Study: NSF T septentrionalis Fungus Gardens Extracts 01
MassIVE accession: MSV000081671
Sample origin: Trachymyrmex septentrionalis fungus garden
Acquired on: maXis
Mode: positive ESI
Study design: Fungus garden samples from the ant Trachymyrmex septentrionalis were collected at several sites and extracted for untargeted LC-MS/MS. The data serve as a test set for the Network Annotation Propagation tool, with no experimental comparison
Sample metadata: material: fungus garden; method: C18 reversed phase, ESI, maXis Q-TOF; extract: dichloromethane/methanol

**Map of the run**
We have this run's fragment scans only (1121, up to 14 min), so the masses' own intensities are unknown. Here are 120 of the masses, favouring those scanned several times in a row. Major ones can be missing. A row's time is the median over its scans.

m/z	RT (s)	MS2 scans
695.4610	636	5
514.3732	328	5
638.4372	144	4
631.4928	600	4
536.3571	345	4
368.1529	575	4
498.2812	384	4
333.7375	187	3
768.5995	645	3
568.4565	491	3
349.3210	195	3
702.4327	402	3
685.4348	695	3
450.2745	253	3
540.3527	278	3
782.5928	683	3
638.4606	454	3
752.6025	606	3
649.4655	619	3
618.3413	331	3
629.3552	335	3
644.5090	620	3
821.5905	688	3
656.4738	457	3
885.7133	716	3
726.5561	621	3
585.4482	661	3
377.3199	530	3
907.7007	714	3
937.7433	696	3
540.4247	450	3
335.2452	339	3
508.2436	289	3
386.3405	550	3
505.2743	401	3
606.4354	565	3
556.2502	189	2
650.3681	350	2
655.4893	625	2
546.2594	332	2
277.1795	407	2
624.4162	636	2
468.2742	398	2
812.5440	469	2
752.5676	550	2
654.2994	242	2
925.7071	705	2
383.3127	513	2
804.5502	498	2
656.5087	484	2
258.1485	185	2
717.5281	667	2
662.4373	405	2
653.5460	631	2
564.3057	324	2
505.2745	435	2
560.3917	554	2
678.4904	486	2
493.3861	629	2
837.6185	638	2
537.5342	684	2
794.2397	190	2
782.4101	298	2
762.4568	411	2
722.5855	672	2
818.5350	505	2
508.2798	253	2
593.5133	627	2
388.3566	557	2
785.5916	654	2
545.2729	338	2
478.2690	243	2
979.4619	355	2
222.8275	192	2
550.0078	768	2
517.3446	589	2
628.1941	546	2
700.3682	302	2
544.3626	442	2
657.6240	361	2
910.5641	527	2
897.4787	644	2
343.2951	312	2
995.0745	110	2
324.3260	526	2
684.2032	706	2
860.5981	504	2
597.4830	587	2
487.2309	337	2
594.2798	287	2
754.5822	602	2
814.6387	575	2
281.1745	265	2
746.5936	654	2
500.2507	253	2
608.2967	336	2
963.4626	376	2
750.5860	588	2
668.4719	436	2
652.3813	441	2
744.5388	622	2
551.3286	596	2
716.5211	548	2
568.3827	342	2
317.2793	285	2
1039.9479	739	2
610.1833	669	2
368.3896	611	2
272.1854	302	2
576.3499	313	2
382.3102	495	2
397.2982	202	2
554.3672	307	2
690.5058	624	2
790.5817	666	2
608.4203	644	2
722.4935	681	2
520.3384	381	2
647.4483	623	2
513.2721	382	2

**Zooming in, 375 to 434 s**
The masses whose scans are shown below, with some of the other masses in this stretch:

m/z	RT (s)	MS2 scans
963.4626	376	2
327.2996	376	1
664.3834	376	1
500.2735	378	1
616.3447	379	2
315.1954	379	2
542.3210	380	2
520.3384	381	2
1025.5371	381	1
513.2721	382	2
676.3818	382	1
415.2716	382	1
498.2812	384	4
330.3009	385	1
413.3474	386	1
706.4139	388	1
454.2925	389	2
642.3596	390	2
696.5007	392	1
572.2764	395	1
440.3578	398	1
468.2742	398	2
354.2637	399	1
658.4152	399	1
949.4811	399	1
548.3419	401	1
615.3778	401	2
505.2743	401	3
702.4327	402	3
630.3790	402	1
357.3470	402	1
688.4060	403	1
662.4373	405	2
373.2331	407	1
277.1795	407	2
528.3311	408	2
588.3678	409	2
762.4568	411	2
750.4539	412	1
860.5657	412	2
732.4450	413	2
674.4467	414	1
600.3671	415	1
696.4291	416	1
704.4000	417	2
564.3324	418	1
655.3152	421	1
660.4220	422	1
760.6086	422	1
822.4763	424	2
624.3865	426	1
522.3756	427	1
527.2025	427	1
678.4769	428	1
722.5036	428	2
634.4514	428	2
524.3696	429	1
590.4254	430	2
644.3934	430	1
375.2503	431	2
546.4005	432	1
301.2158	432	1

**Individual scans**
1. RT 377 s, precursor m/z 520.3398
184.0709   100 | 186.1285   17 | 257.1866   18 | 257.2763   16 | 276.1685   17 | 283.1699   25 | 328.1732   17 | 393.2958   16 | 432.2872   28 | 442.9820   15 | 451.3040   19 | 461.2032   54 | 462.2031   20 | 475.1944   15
Ion formula C26H51NO7P+; adduct and structure open. A better scan would help confirm this. Much of the strong signal is not assigned to this ion.

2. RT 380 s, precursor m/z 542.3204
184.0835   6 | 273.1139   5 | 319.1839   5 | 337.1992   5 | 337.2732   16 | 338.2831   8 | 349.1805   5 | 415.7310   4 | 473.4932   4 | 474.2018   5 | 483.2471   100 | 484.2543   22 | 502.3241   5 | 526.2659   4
C26H50NNaO7P+; most likely C26H50NO7P as [M+Na]+. No structure assigned. Class: Glycerophospholipids.
Peak formulas, by exact mass: 337.2732 = C21H37O3+; 483.2471 = C23H41NaO7P+ (loss of C3H9N)

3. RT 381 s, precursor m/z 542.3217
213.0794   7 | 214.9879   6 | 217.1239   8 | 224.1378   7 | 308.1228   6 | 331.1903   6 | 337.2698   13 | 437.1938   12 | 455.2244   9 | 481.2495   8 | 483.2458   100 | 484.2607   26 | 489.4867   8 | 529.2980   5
A weak lead: LPC 18:2, C26H50NO7P, [M+Na]+.
Peak formulas, by exact mass: 308.1228 = C10H24NNaO6P+; 337.2698 = C19H38NaO3+; 483.2458 = C23H41NaO7P+ (loss of C3H9N)

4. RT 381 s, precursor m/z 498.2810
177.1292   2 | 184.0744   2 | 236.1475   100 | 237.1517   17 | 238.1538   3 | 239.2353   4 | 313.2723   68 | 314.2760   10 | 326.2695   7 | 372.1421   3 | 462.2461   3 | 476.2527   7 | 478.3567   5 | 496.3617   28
Ion formula C22H45NO9P+; adduct and structure open. A better scan would help confirm this.

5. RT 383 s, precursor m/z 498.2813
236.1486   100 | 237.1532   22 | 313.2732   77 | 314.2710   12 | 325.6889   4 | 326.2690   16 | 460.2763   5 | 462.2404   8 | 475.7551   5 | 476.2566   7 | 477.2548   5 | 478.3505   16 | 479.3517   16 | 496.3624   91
Likely the lipid LPS 16:0 (C22H44NO9P, [M+H]+). A better scan would help confirm this.
Peak formulas, by exact mass: 236.1486 = C10H22NO5+; 313.2732 = C19H37O3+ (loss of C3H8NO6P); 326.2690 = C19H36NO3+ (loss of C3H9O6P)

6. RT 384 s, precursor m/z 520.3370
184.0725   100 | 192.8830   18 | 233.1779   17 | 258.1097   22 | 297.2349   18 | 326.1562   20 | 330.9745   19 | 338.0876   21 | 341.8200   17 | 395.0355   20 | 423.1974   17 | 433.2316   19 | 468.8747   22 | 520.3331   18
Appears at about the same time as scan 3, and together they fit one molecule, C26H50NO7P, as [M+Na]+ there and [M+H]+ here. So this ion is probably C26H51NO7P+.

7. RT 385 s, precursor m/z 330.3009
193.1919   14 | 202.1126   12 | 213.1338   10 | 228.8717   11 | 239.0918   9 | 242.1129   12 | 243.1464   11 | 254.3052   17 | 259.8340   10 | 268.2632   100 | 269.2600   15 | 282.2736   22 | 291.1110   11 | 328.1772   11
Tentative composition C19H40NO3+. A better scan would help confirm this. Much of the strong signal is not assigned to this ion.

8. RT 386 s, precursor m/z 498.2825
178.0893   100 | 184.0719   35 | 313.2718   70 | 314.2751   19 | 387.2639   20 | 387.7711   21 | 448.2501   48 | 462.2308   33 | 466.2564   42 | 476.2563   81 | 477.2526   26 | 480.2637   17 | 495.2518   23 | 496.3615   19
Tentative composition C22H45NO9P+.

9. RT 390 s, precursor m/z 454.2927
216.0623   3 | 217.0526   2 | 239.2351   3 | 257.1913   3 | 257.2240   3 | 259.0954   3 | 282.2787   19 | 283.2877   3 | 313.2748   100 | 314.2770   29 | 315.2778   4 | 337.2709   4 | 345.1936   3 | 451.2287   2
Level 3: LPE 16:0 | C21H44NO7P | [M+H]+.
Peak formulas, by exact mass: 282.2787 = C18H36NO+ (loss of C3H9O6P); 313.2748 = C19H37O3+ (loss of C2H8NO4P)

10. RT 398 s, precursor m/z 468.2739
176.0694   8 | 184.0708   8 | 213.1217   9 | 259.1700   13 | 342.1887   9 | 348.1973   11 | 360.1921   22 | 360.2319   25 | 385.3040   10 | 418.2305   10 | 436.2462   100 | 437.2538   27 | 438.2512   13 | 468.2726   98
Tentative composition C28H38NO5+.
Peak formulas, by exact mass: 259.1700 = C17H23O2+; 360.1921 = C21H28O5+•; 360.2319 = C25H30NO+ (loss of C3H8O4); 436.2462 = C27H34NO4+ (loss of CH4O); 437.2538 = C27H35NO4+•; 468.2726 = C28H38NO5+ (precursor)

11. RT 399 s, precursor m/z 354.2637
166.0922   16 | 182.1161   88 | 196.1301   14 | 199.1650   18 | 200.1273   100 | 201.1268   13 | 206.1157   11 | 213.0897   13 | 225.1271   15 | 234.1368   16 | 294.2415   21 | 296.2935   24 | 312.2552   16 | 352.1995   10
Tentative composition C20H36NO4+.

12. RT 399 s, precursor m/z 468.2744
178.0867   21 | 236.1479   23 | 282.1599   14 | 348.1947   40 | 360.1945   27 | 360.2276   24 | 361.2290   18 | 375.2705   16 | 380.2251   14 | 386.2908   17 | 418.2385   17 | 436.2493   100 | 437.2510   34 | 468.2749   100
Tentative composition C28H38NO5+. A better scan would help confirm this.
Peak formulas, by exact mass: 178.0867 = C10H12NO2+; 282.1599 = C19H22O2+•; 348.1947 = C23H26NO2+ (loss of C5H12O3); 360.1945 = C21H28O5+•; 360.2276 = C22H32O4+•; 418.2385 = C27H32NO3+; 436.2493 = C27H34NO4+ (loss of CH4O); 468.2749 = C28H38NO5+ (precursor)

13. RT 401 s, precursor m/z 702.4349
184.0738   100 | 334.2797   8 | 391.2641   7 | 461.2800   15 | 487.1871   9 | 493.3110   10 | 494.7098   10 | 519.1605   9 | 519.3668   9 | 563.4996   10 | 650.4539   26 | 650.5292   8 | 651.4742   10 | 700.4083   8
A weak lead: PS 30:3, C36H64NO10P, [M+H]+.
Peak formulas, by exact mass: 184.0738 = C5H15NO4P+; 519.3668 = C31H51O6+ (loss of C5H14NO4P)

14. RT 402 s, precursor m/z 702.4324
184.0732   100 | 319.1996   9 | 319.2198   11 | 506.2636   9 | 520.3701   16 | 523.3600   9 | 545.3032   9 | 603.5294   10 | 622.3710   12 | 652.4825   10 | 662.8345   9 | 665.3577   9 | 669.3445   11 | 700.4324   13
A weak lead: PS 30:3, C36H64NO10P, [M+H]+.
Peak formulas, by exact mass: 184.0732 = C5H15NO4P+; 523.3600 = C30H51O7+ (loss of C6H14NO3P); 622.3710 = C30H57NO10P+ (loss of C6H8)

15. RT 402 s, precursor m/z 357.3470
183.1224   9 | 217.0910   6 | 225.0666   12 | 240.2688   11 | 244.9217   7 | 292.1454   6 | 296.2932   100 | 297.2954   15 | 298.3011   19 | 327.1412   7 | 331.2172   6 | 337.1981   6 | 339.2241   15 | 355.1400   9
C21H45N2O2+; most likely C21H44N2O2 as [M+H]+. No structure assigned. A better scan would help confirm this.
Candidates for C21H44N2O2 [M+H]+, with the chance of each: 3-(hexadecanoylamino)-N,N-dimethylpropan-1-amine oxide, CCCCCCCCCCCCCCCC(=O)NCCC[N+](C)(C)[O-] (0.10); N-[3-(2-hydroxyethylamino)propyl]hexadecanamide, CCCCCCCCCCCCCCCC(=O)NCCCNCCO (0.06); N-[2-(2-hydroxyethylamino)ethyl]heptadecanamide, CCCCCCCCCCCCCCCCC(=O)NCCNCCO (0.05); other (0.79)
Peak formulas, by exact mass: 240.2688 = C16H34N+ (loss of C5H11NO2); 296.2932 = C19H38NO+ (loss of C2H7NO)

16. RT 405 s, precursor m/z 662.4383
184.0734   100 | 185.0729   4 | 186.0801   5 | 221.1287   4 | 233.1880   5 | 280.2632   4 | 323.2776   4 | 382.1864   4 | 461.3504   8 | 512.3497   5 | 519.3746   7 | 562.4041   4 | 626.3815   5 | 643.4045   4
Likely the lipid PS 28:0 (C34H66NO10P, [M+H-H2O]+).
Peak formulas, by exact mass: 184.0734 = C5H15NO4P+; 280.2632 = C18H34NO+; 512.3497 = C28H51NO5P+ (loss of C6H14O4); 562.4041 = C33H57NO4P+

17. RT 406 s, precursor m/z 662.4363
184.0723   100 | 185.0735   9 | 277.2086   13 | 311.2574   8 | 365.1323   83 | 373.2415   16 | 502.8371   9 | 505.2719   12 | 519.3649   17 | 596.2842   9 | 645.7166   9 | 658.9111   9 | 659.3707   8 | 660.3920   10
Tentative composition C34H65NO9P+. A better scan would help confirm this.

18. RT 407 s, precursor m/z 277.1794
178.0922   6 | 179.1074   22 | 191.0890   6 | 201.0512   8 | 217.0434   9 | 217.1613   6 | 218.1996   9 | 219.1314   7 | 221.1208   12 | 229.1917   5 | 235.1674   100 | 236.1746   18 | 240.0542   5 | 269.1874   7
Ion formula C17H25O3+; adduct and structure open. A better scan would help confirm this.

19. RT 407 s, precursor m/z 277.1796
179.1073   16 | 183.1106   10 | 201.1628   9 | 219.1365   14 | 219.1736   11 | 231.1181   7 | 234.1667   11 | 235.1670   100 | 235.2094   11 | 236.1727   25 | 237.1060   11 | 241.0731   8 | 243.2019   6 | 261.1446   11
Tentative composition C17H25O3+. A better scan would help confirm this.

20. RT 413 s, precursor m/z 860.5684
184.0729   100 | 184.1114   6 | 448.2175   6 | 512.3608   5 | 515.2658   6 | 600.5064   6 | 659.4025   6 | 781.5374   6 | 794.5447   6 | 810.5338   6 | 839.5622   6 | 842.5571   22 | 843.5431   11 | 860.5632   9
Losses from the precursor: NH3 to 843.5431, H2O to 842.5571. No formula scored well. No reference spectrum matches.

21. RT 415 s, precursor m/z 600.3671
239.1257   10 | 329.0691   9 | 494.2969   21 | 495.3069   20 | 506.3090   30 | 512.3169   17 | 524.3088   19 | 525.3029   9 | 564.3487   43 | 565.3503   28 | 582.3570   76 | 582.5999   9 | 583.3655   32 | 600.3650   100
Tentative composition C38H50NO5+.
Peak formulas, by exact mass: 329.0691 = C20H11NO4+•; 512.3169 = C34H42NO3+ (loss of C4H8O2); 564.3487 = C38H46NO3+ (loss of 2 H2O); 582.3570 = C38H48NO4+ (loss of H2O); 583.3655 = C38H49NO4+•; 600.3650 = C38H50NO5+ (precursor)

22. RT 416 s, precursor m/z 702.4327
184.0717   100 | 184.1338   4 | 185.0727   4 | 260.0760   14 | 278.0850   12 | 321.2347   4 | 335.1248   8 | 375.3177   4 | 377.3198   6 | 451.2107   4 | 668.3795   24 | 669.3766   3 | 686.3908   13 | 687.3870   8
Tentative composition C36H65NO10P+.

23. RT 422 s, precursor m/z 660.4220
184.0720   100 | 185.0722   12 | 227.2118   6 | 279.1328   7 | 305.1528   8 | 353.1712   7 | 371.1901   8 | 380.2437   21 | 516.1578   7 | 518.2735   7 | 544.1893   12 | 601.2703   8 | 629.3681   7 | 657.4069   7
Likely the lipid PS O-28:3 (C34H62NO9P, [M+H]+).
Peak formulas, by exact mass: 305.1528 = C21H21O2+; 353.1712 = C15H30O7P+; 380.2437 = C21H34NO5+

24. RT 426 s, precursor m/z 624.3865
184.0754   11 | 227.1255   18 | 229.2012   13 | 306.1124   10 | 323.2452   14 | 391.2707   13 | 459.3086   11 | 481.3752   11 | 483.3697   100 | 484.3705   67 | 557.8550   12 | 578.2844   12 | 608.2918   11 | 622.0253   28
Tentative composition C30H59NO10P+.

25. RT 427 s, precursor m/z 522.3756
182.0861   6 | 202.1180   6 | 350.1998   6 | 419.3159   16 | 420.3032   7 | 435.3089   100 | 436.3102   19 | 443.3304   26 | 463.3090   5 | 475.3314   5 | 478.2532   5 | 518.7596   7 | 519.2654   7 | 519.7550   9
Tentative composition C28H53NNaO6+.
Peak formulas, by exact mass: 419.3159 = C26H43O4+

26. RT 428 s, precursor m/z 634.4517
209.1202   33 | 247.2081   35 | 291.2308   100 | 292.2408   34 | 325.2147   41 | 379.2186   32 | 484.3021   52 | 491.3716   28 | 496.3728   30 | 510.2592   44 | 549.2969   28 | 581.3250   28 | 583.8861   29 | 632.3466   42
Tentative composition C33H64NO10+.

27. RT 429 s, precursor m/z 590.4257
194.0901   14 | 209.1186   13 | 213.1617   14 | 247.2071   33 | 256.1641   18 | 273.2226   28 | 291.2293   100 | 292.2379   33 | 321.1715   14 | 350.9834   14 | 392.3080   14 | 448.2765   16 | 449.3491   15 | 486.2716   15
Tentative composition C31H60NO9+. A better scan would help confirm this.

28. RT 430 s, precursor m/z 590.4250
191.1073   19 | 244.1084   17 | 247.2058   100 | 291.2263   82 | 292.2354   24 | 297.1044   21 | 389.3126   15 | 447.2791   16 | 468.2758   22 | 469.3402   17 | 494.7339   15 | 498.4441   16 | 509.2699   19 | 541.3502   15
Tentative composition C31H60NO9+.

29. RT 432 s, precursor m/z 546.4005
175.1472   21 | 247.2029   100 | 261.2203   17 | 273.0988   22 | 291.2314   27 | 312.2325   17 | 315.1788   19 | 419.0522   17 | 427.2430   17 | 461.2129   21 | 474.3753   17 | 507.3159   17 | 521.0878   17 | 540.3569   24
Tentative composition C29H56NO8+. Much of the strong signal is not assigned to this ion.

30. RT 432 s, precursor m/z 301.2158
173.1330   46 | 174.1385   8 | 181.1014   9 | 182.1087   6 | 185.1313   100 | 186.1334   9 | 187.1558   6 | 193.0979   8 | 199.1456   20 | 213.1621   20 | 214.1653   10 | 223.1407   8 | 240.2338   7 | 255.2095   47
Ion formula C20H29O2+; adduct and structure open. A better scan would help confirm this.
Candidates for C20H28O2 [M+H]+, with the chance of each: dehydroabietic acid, CC(C)c1ccc2c(c1)CCC1C(C)(C(=O)O)CCCC21C (0.09); CC(C)c1ccc2c(c1)CCC1C(C)(OC=O)CCCC21C (0.05); C=C1CC2C1CC=C1C2CCC2C(C)(C(=O)O)CCCC12C (0.03); other (0.83)
Peak formulas, by exact mass: 173.1330 = C13H17+ (loss of C7H12O2); 185.1313 = C14H17+ (loss of C6H12O2); 255.2095 = C19H27+ (loss of CH2O2)

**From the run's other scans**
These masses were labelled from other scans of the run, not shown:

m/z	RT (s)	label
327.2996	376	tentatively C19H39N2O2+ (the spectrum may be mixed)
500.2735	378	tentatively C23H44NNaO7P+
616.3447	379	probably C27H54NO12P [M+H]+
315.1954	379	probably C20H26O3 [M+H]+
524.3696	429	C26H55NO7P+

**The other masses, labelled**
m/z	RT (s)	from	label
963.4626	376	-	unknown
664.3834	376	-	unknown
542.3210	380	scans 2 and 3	tentatively LPC 18:2, C26H50NO7P [M+Na]+
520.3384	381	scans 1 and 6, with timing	probably [M+H]+ of the molecule that gives 542.3210 (tentatively LPC 18:2)
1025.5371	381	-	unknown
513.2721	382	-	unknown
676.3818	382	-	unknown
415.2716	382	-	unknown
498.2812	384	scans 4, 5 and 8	likely LPS 16:0, C22H44NO9P [M+H]+
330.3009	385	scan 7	tentatively C19H40NO3+ (the spectrum may be mixed)
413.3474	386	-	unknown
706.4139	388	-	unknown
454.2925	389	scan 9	LPE 16:0, C21H44NO7P [M+H]+
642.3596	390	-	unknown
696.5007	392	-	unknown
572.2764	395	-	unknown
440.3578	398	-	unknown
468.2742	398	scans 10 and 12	tentatively C28H38NO5+
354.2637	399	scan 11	tentatively C20H36NO4+
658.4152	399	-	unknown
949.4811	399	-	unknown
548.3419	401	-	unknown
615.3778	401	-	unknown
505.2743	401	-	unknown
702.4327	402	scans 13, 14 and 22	tentatively PS 30:3, C36H64NO10P [M+H]+
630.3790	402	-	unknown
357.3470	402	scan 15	probably C21H44N2O2 [M+H]+
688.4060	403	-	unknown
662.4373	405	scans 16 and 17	likely PS 28:0, C34H66NO10P [M+H-H2O]+
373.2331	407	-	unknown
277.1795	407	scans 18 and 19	probably C17H25O3+
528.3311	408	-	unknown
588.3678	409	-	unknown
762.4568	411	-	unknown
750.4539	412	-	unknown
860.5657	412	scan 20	unknown
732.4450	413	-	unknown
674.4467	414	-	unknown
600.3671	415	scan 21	tentatively C38H50NO5+
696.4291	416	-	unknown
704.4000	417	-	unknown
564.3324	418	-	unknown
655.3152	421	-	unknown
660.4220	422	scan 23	likely PS O-28:3, C34H62NO9P [M+H]+
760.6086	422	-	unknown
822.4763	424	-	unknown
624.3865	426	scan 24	tentatively C30H59NO10P+
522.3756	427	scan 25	tentatively C28H53NNaO6+
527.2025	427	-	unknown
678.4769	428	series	likely an ethoxylated polymer, in a series with steps of C2H4O
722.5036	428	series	likely an ethoxylated polymer, in a series with steps of C2H4O
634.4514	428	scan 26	tentatively C33H64NO10+, in a PEG-type series, so probably a contaminant
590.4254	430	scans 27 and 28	tentatively C31H60NO9+, in a PEG-type series, so probably a contaminant
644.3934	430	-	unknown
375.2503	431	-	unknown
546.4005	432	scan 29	tentatively C29H56NO8+ (the spectrum may be mixed), in a PEG-type series, so probably a contaminant
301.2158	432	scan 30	probably C20H29O2+

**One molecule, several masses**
- At 380 s, 2 masses probably come from one molecule, tentatively LPC 18:2 (C26H50NO7P): 542.3210 [M+Na]+ and 520.3384 [M+H]+.